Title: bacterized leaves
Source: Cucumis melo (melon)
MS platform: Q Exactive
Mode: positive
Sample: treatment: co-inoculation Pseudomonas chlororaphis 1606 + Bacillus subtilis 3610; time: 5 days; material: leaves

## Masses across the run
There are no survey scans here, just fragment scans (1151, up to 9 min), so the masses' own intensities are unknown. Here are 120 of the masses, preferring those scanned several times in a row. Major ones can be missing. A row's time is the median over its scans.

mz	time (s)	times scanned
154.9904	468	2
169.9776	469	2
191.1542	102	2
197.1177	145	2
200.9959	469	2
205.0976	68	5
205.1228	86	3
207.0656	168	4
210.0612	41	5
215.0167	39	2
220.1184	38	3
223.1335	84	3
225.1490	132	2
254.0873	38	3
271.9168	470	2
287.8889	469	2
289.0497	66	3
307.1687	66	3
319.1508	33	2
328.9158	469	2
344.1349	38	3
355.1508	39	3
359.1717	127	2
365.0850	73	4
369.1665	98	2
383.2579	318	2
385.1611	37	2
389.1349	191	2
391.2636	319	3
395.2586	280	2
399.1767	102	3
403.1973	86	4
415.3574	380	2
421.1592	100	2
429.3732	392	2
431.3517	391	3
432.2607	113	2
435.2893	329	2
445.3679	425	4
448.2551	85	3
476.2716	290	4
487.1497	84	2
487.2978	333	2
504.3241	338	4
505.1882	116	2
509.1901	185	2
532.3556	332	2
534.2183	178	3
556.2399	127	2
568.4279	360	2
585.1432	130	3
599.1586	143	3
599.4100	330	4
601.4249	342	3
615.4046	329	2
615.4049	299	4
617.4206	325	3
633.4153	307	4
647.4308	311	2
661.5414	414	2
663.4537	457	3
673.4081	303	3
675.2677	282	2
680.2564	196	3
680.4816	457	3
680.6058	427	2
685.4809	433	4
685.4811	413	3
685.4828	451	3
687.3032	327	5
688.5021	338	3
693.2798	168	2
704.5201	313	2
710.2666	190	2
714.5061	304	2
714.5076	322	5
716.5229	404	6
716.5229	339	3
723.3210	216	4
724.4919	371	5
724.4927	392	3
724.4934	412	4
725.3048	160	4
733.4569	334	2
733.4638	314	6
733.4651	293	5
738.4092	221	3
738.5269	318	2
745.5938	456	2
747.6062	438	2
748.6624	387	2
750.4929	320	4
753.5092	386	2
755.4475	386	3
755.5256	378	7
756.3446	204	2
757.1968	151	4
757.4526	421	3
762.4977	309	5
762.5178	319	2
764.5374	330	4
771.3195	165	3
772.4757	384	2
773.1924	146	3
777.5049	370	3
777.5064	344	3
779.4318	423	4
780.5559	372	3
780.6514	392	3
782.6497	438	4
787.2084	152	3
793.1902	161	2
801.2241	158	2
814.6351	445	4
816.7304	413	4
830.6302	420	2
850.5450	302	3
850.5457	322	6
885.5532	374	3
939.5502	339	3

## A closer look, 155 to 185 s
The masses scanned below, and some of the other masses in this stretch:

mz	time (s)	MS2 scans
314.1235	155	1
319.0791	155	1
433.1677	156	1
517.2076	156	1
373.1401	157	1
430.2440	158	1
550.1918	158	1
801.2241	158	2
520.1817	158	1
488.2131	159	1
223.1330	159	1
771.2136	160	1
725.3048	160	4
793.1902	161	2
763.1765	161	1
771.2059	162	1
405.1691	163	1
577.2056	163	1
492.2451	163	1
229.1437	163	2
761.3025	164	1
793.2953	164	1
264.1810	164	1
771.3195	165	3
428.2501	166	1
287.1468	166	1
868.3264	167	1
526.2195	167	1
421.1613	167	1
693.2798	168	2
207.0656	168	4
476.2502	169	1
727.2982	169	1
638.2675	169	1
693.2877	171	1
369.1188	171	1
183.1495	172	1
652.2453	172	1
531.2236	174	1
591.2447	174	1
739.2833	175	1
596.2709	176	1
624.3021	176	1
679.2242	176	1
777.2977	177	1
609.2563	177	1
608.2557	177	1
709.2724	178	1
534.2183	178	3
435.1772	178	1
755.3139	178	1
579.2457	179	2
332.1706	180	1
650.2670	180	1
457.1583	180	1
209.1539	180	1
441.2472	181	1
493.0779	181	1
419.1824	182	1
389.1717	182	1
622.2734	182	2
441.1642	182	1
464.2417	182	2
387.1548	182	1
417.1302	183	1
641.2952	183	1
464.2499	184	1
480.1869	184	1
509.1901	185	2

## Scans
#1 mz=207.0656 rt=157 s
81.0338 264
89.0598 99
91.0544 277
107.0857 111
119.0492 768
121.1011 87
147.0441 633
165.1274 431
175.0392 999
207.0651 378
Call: Ion formula C11H11O4+; adduct and structure open. May be an in-source fragment.
Peak assignments:
  207.0651 = C11H11O4+ (precursor)
  175.0392 = C10H7O3+ (loss of CH4O)
  147.0441 = C9H7O2+ (loss of C2H4O2)
  119.0492 = C8H7O+ (loss of C3H4O3)
  107.0857 = C8H11+ (loss of C3O4)
  91.0544 = C7H7+
  81.0338 = C5H5O+

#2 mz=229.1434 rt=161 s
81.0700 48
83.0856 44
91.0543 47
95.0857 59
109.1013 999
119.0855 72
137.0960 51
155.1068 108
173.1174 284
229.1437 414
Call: Ion formula C12H21O4+; adduct and structure open.
Peak assignments:
  229.1437 = C12H21O4+ (precursor)
  173.1174 = C9H17O3+ (loss of C3H4O)
  155.1068 = C9H15O2+ (loss of C3H6O2)
  137.0960 = C9H13O+ (loss of C3H8O3)
  119.0855 = C9H11+
  109.1013 = C8H13+
  95.0857 = C7H11+
  91.0543 = C7H7+
  83.0856 = C6H11+
  81.0700 = C6H9+

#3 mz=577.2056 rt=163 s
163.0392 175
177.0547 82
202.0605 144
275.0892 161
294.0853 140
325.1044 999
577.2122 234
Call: Ion C30H34NaO10+, likely [M+Na]+ of C30H34O10; structure open.
Peak assignments:
  325.1044 = C17H18NaO5+
  275.0892 = C13H16NaO5+
  202.0605 = C10H11NaO3+•
  177.0547 = C10H9O3+
  163.0392 = C9H7O3+
Chance of each structure for C30H34O10 [M+Na]+:
  0.12 COC1=CC2(C=CC1=O)C(CO)C(c1ccc(O)c(OC)c1)OC2C(CO)Oc1ccc(C=CCO)cc1OC
  0.88 something else

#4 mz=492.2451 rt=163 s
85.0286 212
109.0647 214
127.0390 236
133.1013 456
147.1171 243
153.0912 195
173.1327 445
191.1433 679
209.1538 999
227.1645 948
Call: Ion C22H38NO11+, likely [M+NH4]+ of C22H34O11; structure open.
Peak assignments:
  227.1645 = C13H23O3+
  209.1538 = C13H21O2+
  191.1433 = C13H19O+
  173.1327 = C13H17+
  153.0912 = C9H13O2+
  147.1171 = C11H15+
  133.1013 = C10H13+
  127.0390 = C6H7O3+
  109.0647 = C7H9O+
  85.0286 = C4H5O2+

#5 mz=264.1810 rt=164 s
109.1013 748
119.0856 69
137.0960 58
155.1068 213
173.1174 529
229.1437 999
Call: Tentatively the lipid MG 9:1;O (C12H22O5, [M+NH4]+).
Peak assignments:
  229.1437 = C12H21O4+ (loss of H2O + NH3)
  173.1174 = C9H17O3+ (loss of C3H9NO2)
  155.1068 = C9H15O2+
  137.0960 = C9H13O+
  119.0856 = C9H11+
  109.1013 = C8H13+

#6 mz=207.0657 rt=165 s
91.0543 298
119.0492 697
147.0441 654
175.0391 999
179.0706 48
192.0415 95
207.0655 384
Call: Ion formula C11H11O4+; adduct and structure open.
Peak assignments:
  207.0655 = C11H11O4+ (precursor)
  179.0706 = C10H11O3+ (loss of CO)
  175.0391 = C10H7O3+ (loss of CH4O)
  147.0441 = C9H7O2+ (loss of C2H4O2)
  119.0492 = C8H7O+ (loss of C3H4O3)
  91.0543 = C7H7+

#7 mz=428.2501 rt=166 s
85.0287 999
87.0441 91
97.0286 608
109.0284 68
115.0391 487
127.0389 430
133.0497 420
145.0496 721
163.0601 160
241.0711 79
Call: Ion C18H38NO10+, likely [M+NH4]+ of C18H34O10; structure open.
Peak assignments:
  163.0601 = C6H11O5+
  145.0496 = C6H9O4+
  133.0497 = C5H9O4+
  127.0389 = C6H7O3+
  115.0391 = C5H7O3+
  109.0284 = C6H5O2+
  97.0286 = C5H5O2+
  87.0441 = C4H7O2+
  85.0287 = C4H5O2+

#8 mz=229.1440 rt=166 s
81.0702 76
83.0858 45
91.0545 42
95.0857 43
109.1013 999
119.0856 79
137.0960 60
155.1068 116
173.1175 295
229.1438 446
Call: Elutes with scan 5, and together they fit one molecule, C12H22O5, as [M+NH4]+ there and [M+H-H2O]+ here. The ion is then C12H21O4+.
Peak assignments:
  229.1438 = C12H21O4+ (precursor)
  173.1175 = C9H17O3+ (loss of C3H4O)
  155.1068 = C9H15O2+ (loss of C3H6O2)
  137.0960 = C9H13O+ (loss of C3H8O3)
  119.0856 = C9H11+
  109.1013 = C8H13+
  95.0857 = C7H11+
  91.0545 = C7H7+
  83.0858 = C6H11+
  81.0702 = C6H9+

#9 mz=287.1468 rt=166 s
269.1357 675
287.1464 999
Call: Tentative composition C12H24NaO6+.
Peak assignments:
  287.1464 = C12H24NaO6+ (precursor)
  269.1357 = C12H22NaO5+ (loss of H2O)

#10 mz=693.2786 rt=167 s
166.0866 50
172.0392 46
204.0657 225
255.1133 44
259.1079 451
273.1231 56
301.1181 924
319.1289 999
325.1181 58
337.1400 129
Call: Ion C35H41N4O11+, likely [M+H]+ of C35H40N4O11; structure open.
Peak assignments:
  337.1400 = C16H21N2O6+
  325.1181 = C18H17N2O4+
  319.1289 = C16H19N2O5+
  301.1181 = C16H17N2O4+
  273.1231 = C15H17N2O3+
  259.1079 = C14H15N2O3+
  255.1133 = C15H15N2O2+
  204.0657 = C11H10NO3+
  172.0392 = C10H6NO2+
  166.0866 = C9H12NO2+

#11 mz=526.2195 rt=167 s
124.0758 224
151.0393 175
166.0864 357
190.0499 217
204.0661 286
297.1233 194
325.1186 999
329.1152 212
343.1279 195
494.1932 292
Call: Ion C27H32N3O8+, likely [M+H]+ of C27H31N3O8; structure open.
Peak assignments:
  494.1932 = C26H28N3O7+ (loss of CH4O)
  343.1279 = C18H19N2O5+
  329.1152 = C20H15N3O2+•
  325.1186 = C18H17N2O4+
  297.1233 = C17H17N2O3+
  204.0661 = C11H10NO3+
  190.0499 = C10H8NO3+
  166.0864 = C9H12NO2+
  151.0393 = C8H7O3+
  124.0758 = C7H10NO+

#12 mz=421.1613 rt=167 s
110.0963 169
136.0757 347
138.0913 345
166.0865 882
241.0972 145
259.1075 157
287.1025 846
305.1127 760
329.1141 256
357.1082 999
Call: Ion C20H25N2O8+, likely [M+H]+ of C20H24N2O8; structure open.
Peak assignments:
  357.1082 = C18H17N2O6+
  329.1141 = C17H17N2O5+ (loss of C3H8O3)
  305.1127 = C15H17N2O5+
  287.1025 = C15H15N2O4+
  259.1075 = C14H15N2O3+
  241.0972 = C14H13N2O2+
  166.0865 = C9H12NO2+
  138.0913 = C8H12NO+
  136.0757 = C8H10NO+
  110.0963 = C7H12N+

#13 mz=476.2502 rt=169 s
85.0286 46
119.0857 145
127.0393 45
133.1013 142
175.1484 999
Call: Ion C22H38NO10+, likely [M+NH4]+ of C22H34O10; structure open.
Peak assignments:
  175.1484 = C13H19+
  133.1013 = C10H13+
  127.0393 = C6H7O3+
  119.0857 = C9H11+
  85.0286 = C4H5O2+
Chance of each structure for C22H34O10 [M+NH4]+:
  0.26 CC1=CC(=O)CC(C)(C)C1CCC(C)OC1OC(COC(=O)CC(=O)O)C(O)C(O)C1O
  0.74 something else

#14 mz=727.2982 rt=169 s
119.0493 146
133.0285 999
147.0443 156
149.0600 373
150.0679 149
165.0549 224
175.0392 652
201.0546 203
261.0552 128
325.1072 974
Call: Ranked ion formulas (unconfirmed): C38H47O14+, score 0.52. If right, neutral C38H46O14, [M+H]+. Assuming C38H47O14+: fragment formulas: 325.1072 C19H17O5+, 261.0552 C17H9O3+, 201.0546 C12H9O3+, 175.0392 C10H7O3+, 165.0549 C9H9O3+, 149.0600 C9H9O2+, 147.0443 C9H7O2+, 133.0285 C8H5O2+, 119.0493 C8H7O+.

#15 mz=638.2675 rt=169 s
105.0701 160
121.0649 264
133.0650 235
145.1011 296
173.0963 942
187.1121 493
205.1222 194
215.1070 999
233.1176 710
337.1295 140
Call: Ranked ion formulas (unconfirmed): C27H44NO16+, score 0.76. If right, neutral C27H40O16, [M+NH4]+. Assuming C27H44NO16+: assigned product ions: 337.1295 C17H21O7+, 233.1176 C14H17O3+, 215.1070 C14H15O2+, 205.1222 C13H17O2+, 187.1121 C13H15O+, 173.0963 C12H13O+, 145.1011 C11H13+, 133.0650 C9H9O+, 121.0649 C8H9O+, 105.0701 C8H9+.

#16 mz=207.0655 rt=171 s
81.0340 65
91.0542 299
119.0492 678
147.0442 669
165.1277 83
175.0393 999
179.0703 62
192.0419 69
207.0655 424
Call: Ion formula C11H11O4+; adduct and structure open.
Peak assignments:
  207.0655 = C11H11O4+ (precursor)
  179.0703 = C10H11O3+ (loss of CO)
  175.0393 = C10H7O3+ (loss of CH4O)
  147.0442 = C9H7O2+ (loss of C2H4O2)
  119.0492 = C8H7O+ (loss of C3H4O3)
  91.0542 = C7H7+
  81.0340 = C5H5O+

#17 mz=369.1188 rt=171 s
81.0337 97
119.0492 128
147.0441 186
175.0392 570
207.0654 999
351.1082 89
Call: Ion formula C17H21O9+; adduct and structure open.
Peak assignments:
  351.1082 = C17H19O8+ (loss of H2O)
  207.0654 = C11H11O4+
  175.0392 = C10H7O3+
  147.0441 = C9H7O2+
  119.0492 = C8H7O+
  81.0337 = C5H5O+

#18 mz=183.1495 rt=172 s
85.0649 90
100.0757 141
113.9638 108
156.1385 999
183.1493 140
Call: Ion C10H19N2O+, likely [M+H]+ of C10H18N2O; structure open.
Peak assignments:
  183.1493 = C10H19N2O+ (precursor)
  156.1385 = C9H18NO+ (loss of HCN)
  100.0757 = C5H10NO+ (loss of C5H9N)
  85.0649 = C5H9O+ (loss of C5H10N2)

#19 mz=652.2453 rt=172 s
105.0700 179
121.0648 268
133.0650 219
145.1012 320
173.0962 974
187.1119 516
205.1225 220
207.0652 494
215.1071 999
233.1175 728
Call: Ion C27H42NO17+, likely [M+NH4]+ of C27H38O17; structure open.
Peak assignments:
  233.1175 = C14H17O3+
  215.1071 = C14H15O2+
  207.0652 = C11H11O4+
  205.1225 = C13H17O2+
  187.1119 = C13H15O+
  173.0962 = C12H13O+
  145.1012 = C11H13+
  133.0650 = C9H9O+
  121.0648 = C8H9O+
  105.0700 = C8H9+

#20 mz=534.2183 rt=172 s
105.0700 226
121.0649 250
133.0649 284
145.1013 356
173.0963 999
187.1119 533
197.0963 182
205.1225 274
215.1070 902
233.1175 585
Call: Ion C23H36NO13+, likely [M+NH4]+ of C23H32O13; structure open.
Peak assignments:
  233.1175 = C14H17O3+
  215.1070 = C14H15O2+
  205.1225 = C13H17O2+
  197.0963 = C14H13O+
  187.1119 = C13H15O+
  173.0963 = C12H13O+
  145.1013 = C11H13+
  133.0649 = C9H9O+
  121.0649 = C8H9O+
  105.0700 = C8H9+

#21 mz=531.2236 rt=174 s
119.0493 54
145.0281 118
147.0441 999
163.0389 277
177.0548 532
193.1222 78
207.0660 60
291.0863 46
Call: Tentative composition C28H35O10+.
Peak assignments:
  291.0863 = C15H15O6+
  207.0660 = C11H11O4+
  193.1222 = C12H17O2+
  177.0548 = C10H9O3+
  163.0389 = C9H7O3+
  147.0441 = C9H7O2+
  145.0281 = C9H5O2+
  119.0493 = C8H7O+

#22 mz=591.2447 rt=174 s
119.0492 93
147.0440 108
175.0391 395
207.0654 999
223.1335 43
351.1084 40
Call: Ion formula C30H39O12+; adduct and structure open. This ion alone may not settle the call.
Peak assignments:
  351.1084 = C17H19O8+
  223.1335 = C13H19O3+
  207.0654 = C11H11O4+
  175.0391 = C10H7O3+
  147.0440 = C9H7O2+
  119.0492 = C8H7O+

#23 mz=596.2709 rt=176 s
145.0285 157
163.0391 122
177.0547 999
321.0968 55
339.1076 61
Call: Ion C29H42NO12+, likely [M+NH4]+ of C29H38O12; structure open.
Peak assignments:
  339.1076 = C16H19O8+
  321.0968 = C16H17O7+
  177.0547 = C10H9O3+
  163.0391 = C9H7O3+
  145.0285 = C9H5O2+

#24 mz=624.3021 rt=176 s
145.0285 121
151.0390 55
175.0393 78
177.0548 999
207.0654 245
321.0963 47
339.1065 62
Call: Ranked ion formulas (unconfirmed): C31H46NO12+, score 0.69. If right, neutral C31H42O12, [M+NH4]+. Assuming C31H46NO12+: peaks explained: 339.1065 C16H19O8+, 321.0963 C16H17O7+, 207.0654 C11H11O4+, 177.0548 C10H9O3+, 175.0393 C10H7O3+, 151.0390 C8H7O3+, 145.0285 C9H5O2+.

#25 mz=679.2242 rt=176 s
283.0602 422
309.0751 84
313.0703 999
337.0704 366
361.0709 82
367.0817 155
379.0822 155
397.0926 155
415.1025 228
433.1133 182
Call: Ion C32H39O16+, likely [M+H]+ of C32H38O16; structure open.
Peak assignments:
  433.1133 = C21H21O10+
  415.1025 = C21H19O9+
  397.0926 = C21H17O8+
  379.0822 = C21H15O7+
  367.0817 = C20H15O7+
  361.0709 = C21H13O6+
  337.0704 = C19H13O6+
  313.0703 = C17H13O6+
  309.0751 = C18H13O5+
  283.0602 = C16H11O5+

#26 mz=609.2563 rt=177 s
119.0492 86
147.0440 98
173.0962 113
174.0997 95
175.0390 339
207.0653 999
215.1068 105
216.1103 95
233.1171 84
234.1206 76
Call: Ion C30H41O13+, likely [M+H]+ of C30H40O13; structure open.
Peak assignments:
  233.1171 = C14H17O3+
  215.1068 = C14H15O2+
  207.0653 = C11H11O4+
  175.0390 = C10H7O3+
  173.0962 = C12H13O+
  147.0440 = C9H7O2+
  119.0492 = C8H7O+

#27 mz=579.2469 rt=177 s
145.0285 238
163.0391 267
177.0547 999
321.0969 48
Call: Elutes with scan 23, and the two masses fit one molecule, C29H38O12, as [M+NH4]+ there and [M+H]+ here. That would make the ion C29H39O12+.
Peak assignments:
  321.0969 = C16H17O7+
  177.0547 = C10H9O3+
  163.0391 = C9H7O3+
  145.0285 = C9H5O2+

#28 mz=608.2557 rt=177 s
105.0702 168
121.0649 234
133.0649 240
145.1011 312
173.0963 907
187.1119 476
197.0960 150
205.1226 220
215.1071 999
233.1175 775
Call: Tentative composition C26H42NO15+.
Peak assignments:
  233.1175 = C14H17O3+
  215.1071 = C14H15O2+
  205.1226 = C13H17O2+
  197.0960 = C14H13O+
  187.1119 = C13H15O+
  173.0963 = C12H13O+
  145.1011 = C11H13+
  133.0649 = C9H9O+
  121.0649 = C8H9O+
  105.0702 = C8H9+

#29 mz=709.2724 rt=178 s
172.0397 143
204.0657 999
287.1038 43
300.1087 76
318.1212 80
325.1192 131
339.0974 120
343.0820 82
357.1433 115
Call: Tentative composition C35H41N4O12+.
Peak assignments:
  357.1433 = C16H23NO8+•
  339.0974 = C18H15N2O5+
  325.1192 = C18H17N2O4+
  300.1087 = C13H18NO7+
  287.1038 = C15H15N2O4+
  204.0657 = C11H10NO3+
  172.0397 = C10H6NO2+
Chance of each structure for C35H40N4O12 [M+H]+:
  0.12 COC(=O)C1C(=O)c2c([nH]c(Cc3[nH]c(C=O)c(C)c3CCO)c2C)C1c1[nH]c(CC2NC(=O)C(C(O)CO)=C2C(=O)O)c(C)c1CCC(=O)O (in silico)
  0.88 something else

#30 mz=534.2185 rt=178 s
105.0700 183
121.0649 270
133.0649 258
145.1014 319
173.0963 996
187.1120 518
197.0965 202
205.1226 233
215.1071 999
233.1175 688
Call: Ion C23H36NO13+, likely [M+NH4]+ of C23H32O13; structure open.
Peak assignments:
  233.1175 = C14H17O3+
  215.1071 = C14H15O2+
  205.1226 = C13H17O2+
  197.0965 = C14H13O+
  187.1120 = C13H15O+
  173.0963 = C12H13O+
  145.1014 = C11H13+
  133.0649 = C9H9O+
  121.0649 = C8H9O+
  105.0700 = C8H9+

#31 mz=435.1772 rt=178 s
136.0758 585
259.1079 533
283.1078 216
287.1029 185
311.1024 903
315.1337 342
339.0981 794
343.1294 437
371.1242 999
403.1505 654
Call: Ion C21H27N2O8+, likely [M+H]+ of C21H26N2O8; structure open.
Peak assignments:
  403.1505 = C20H23N2O7+ (loss of CH4O)
  371.1242 = C19H19N2O6+
  343.1294 = C18H19N2O5+ (loss of C3H8O3)
  339.0981 = C18H15N2O5+
  315.1337 = C17H19N2O4+
  287.1029 = C15H15N2O4+
  283.1078 = C16H15N2O3+
  259.1079 = C14H15N2O3+
  136.0758 = C8H10NO+

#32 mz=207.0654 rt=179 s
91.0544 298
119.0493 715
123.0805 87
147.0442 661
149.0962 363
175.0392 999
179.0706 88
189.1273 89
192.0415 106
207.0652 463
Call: Ion formula C11H11O4+; adduct and structure open. May be an in-source fragment.
Peak assignments:
  207.0652 = C11H11O4+ (precursor)
  192.0415 = C10H8O4+•
  179.0706 = C10H11O3+ (loss of CO)
  175.0392 = C10H7O3+ (loss of CH4O)
  147.0442 = C9H7O2+ (loss of C2H4O2)
  123.0805 = C8H11O+ (loss of C3O3)
  119.0493 = C8H7O+ (loss of C3H4O3)
  91.0544 = C7H7+

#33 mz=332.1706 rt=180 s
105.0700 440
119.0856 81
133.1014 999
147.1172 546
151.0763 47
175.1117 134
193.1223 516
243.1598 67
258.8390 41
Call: Ranked ion formulas (unconfirmed): C15H26NO7+, score 0.84. Assuming C15H26NO7+: fragment formulas: 243.1598 C13H23O4+, 193.1223 C12H17O2+, 175.1117 C12H15O+, 151.0763 C9H11O2+, 147.1172 C11H15+, 133.1014 C10H13+, 119.0856 C9H11+, 105.0700 C8H9+.

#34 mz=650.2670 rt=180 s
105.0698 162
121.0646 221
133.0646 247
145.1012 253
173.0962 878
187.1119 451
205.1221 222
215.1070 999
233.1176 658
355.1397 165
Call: Best formula C28H40O16 as [M+NH4]+; not identified further.
Peak assignments:
  355.1397 = C17H23O8+
  233.1176 = C14H17O3+
  215.1070 = C14H15O2+
  205.1221 = C13H17O2+
  187.1119 = C13H15O+
  173.0962 = C12H13O+
  145.1012 = C11H13+
  133.0646 = C9H9O+
  121.0646 = C8H9O+
  105.0698 = C8H9+

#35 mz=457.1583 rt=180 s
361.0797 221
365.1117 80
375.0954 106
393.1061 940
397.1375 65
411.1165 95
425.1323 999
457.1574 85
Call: Appears at about the same time as scan 31, and the two masses fit one molecule, C21H26N2O8, as [M+H]+ there and [M+Na]+ here. The ion is then C21H26N2NaO8+.
Peak assignments:
  457.1574 = C21H26N2NaO8+ (precursor)
  425.1323 = C20H22N2NaO7+ (loss of CH4O)
  411.1165 = C19H20N2NaO7+ (loss of C2H6O)
  397.1375 = C19H22N2NaO6+ (loss of C2H4O2)
  365.1117 = C18H18N2NaO5+ (loss of C3H8O3)

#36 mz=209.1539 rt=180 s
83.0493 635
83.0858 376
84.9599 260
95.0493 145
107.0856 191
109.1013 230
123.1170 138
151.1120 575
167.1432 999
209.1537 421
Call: Ion formula C13H21O2+; adduct and structure open.
Peak assignments:
  209.1537 = C13H21O2+ (precursor)
  167.1432 = C11H19O+ (loss of C2H2O)
  151.1120 = C10H15O+ (loss of C3H6O)
  123.1170 = C9H15+ (loss of C4H6O2)
  109.1013 = C8H13+
  107.0856 = C8H11+
  95.0493 = C6H7O+
  83.0858 = C6H11+
  83.0493 = C5H7O+

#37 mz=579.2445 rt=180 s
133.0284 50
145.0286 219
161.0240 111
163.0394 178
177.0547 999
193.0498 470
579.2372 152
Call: Comes out with scan 23, and the two masses fit one molecule, C29H38O12, as [M+NH4]+ there and [M+H]+ here. The ion is then C29H39O12+.
Peak assignments:
  193.0498 = C10H9O4+
  177.0547 = C10H9O3+
  163.0394 = C9H7O3+
  161.0240 = C9H5O3+
  145.0286 = C9H5O2+
  133.0284 = C8H5O2+

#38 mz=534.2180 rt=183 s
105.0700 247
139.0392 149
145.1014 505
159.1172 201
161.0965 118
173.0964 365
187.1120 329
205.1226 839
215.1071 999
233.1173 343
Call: Ion C23H36NO13+, likely [M+NH4]+ of C23H32O13; structure open.
Peak assignments:
  233.1173 = C14H17O3+
  215.1071 = C14H15O2+
  205.1226 = C13H17O2+
  187.1120 = C13H15O+
  173.0964 = C12H13O+
  161.0965 = C11H13O+
  159.1172 = C12H15+
  145.1014 = C11H13+
  139.0392 = C7H7O3+
  105.0700 = C8H9+

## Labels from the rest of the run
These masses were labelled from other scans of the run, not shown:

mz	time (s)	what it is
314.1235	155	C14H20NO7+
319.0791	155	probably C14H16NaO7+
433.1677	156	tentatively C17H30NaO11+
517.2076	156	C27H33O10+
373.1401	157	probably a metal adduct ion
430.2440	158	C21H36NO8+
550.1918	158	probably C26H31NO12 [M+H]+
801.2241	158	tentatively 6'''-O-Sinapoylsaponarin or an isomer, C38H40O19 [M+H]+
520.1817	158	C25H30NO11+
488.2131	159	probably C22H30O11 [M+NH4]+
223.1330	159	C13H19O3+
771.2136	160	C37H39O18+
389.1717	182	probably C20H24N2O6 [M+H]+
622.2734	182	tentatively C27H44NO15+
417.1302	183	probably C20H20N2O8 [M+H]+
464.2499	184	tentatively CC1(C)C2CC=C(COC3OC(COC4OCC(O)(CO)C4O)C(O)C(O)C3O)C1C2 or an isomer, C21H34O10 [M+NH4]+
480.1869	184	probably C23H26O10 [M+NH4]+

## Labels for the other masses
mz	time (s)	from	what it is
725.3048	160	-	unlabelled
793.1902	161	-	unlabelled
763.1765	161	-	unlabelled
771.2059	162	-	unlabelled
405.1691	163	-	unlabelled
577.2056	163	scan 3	probably C30H34O10 [M+Na]+
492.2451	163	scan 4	probably C22H34O11 [M+NH4]+
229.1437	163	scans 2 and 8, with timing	probably [M+H-H2O]+ of the molecule that gives 264.1810 (tentatively MG 9:1;O)
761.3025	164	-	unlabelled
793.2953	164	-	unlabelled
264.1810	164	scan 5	tentatively MG 9:1;O, C12H22O5 [M+NH4]+
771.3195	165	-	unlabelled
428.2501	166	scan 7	probably C18H34O10 [M+NH4]+
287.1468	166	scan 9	tentatively C12H24NaO6+
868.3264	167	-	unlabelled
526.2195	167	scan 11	probably C27H31N3O8 [M+H]+
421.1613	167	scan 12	probably C20H24N2O8 [M+H]+
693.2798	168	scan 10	probably C35H40N4O11 [M+H]+
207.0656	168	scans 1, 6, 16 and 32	C11H11O4+
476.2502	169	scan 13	probably C22H34O10 [M+NH4]+
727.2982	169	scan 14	unlabelled
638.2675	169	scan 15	unlabelled
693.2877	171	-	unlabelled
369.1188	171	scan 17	C17H21O9+
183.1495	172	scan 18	probably C10H18N2O [M+H]+
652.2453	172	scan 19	probably C27H38O17 [M+NH4]+
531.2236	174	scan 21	tentatively C28H35O10+
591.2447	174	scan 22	probably C30H39O12+
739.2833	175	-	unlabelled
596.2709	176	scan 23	probably C29H38O12 [M+NH4]+
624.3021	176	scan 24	unlabelled
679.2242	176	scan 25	probably C32H38O16 [M+H]+
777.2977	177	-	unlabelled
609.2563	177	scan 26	probably C30H40O13 [M+H]+
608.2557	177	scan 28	tentatively C26H42NO15+
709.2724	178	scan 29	tentatively C35H41N4O12+
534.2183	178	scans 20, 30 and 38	probably C23H32O13 [M+NH4]+
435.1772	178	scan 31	probably C21H26N2O8 [M+H]+
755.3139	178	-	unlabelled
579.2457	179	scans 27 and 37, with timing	probably [M+H]+ of the molecule that gives 596.2709 (C29H38O12)
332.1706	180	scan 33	unlabelled
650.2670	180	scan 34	probably C28H40O16 [M+NH4]+
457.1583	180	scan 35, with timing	probably [M+Na]+ of the molecule that gives 435.1772 (C21H26N2O8)
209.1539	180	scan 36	C13H21O2+
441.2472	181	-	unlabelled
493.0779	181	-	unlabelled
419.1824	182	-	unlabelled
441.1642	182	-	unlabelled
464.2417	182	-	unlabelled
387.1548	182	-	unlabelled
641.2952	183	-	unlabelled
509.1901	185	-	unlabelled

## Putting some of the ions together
- At 164 s, 2 masses probably come from one molecule, tentatively MG 9:1;O (C12H22O5): 264.1810 [M+NH4]+ and 229.1437 [M+H-H2O]+.
- At 176 s, 2 masses probably come from one molecule, C29H38O12: 596.2709 [M+NH4]+ and 579.2457 [M+H]+.
- At 178 s, 2 masses probably come from one molecule, C21H26N2O8: 435.1772 [M+H]+ and 457.1583 [M+Na]+.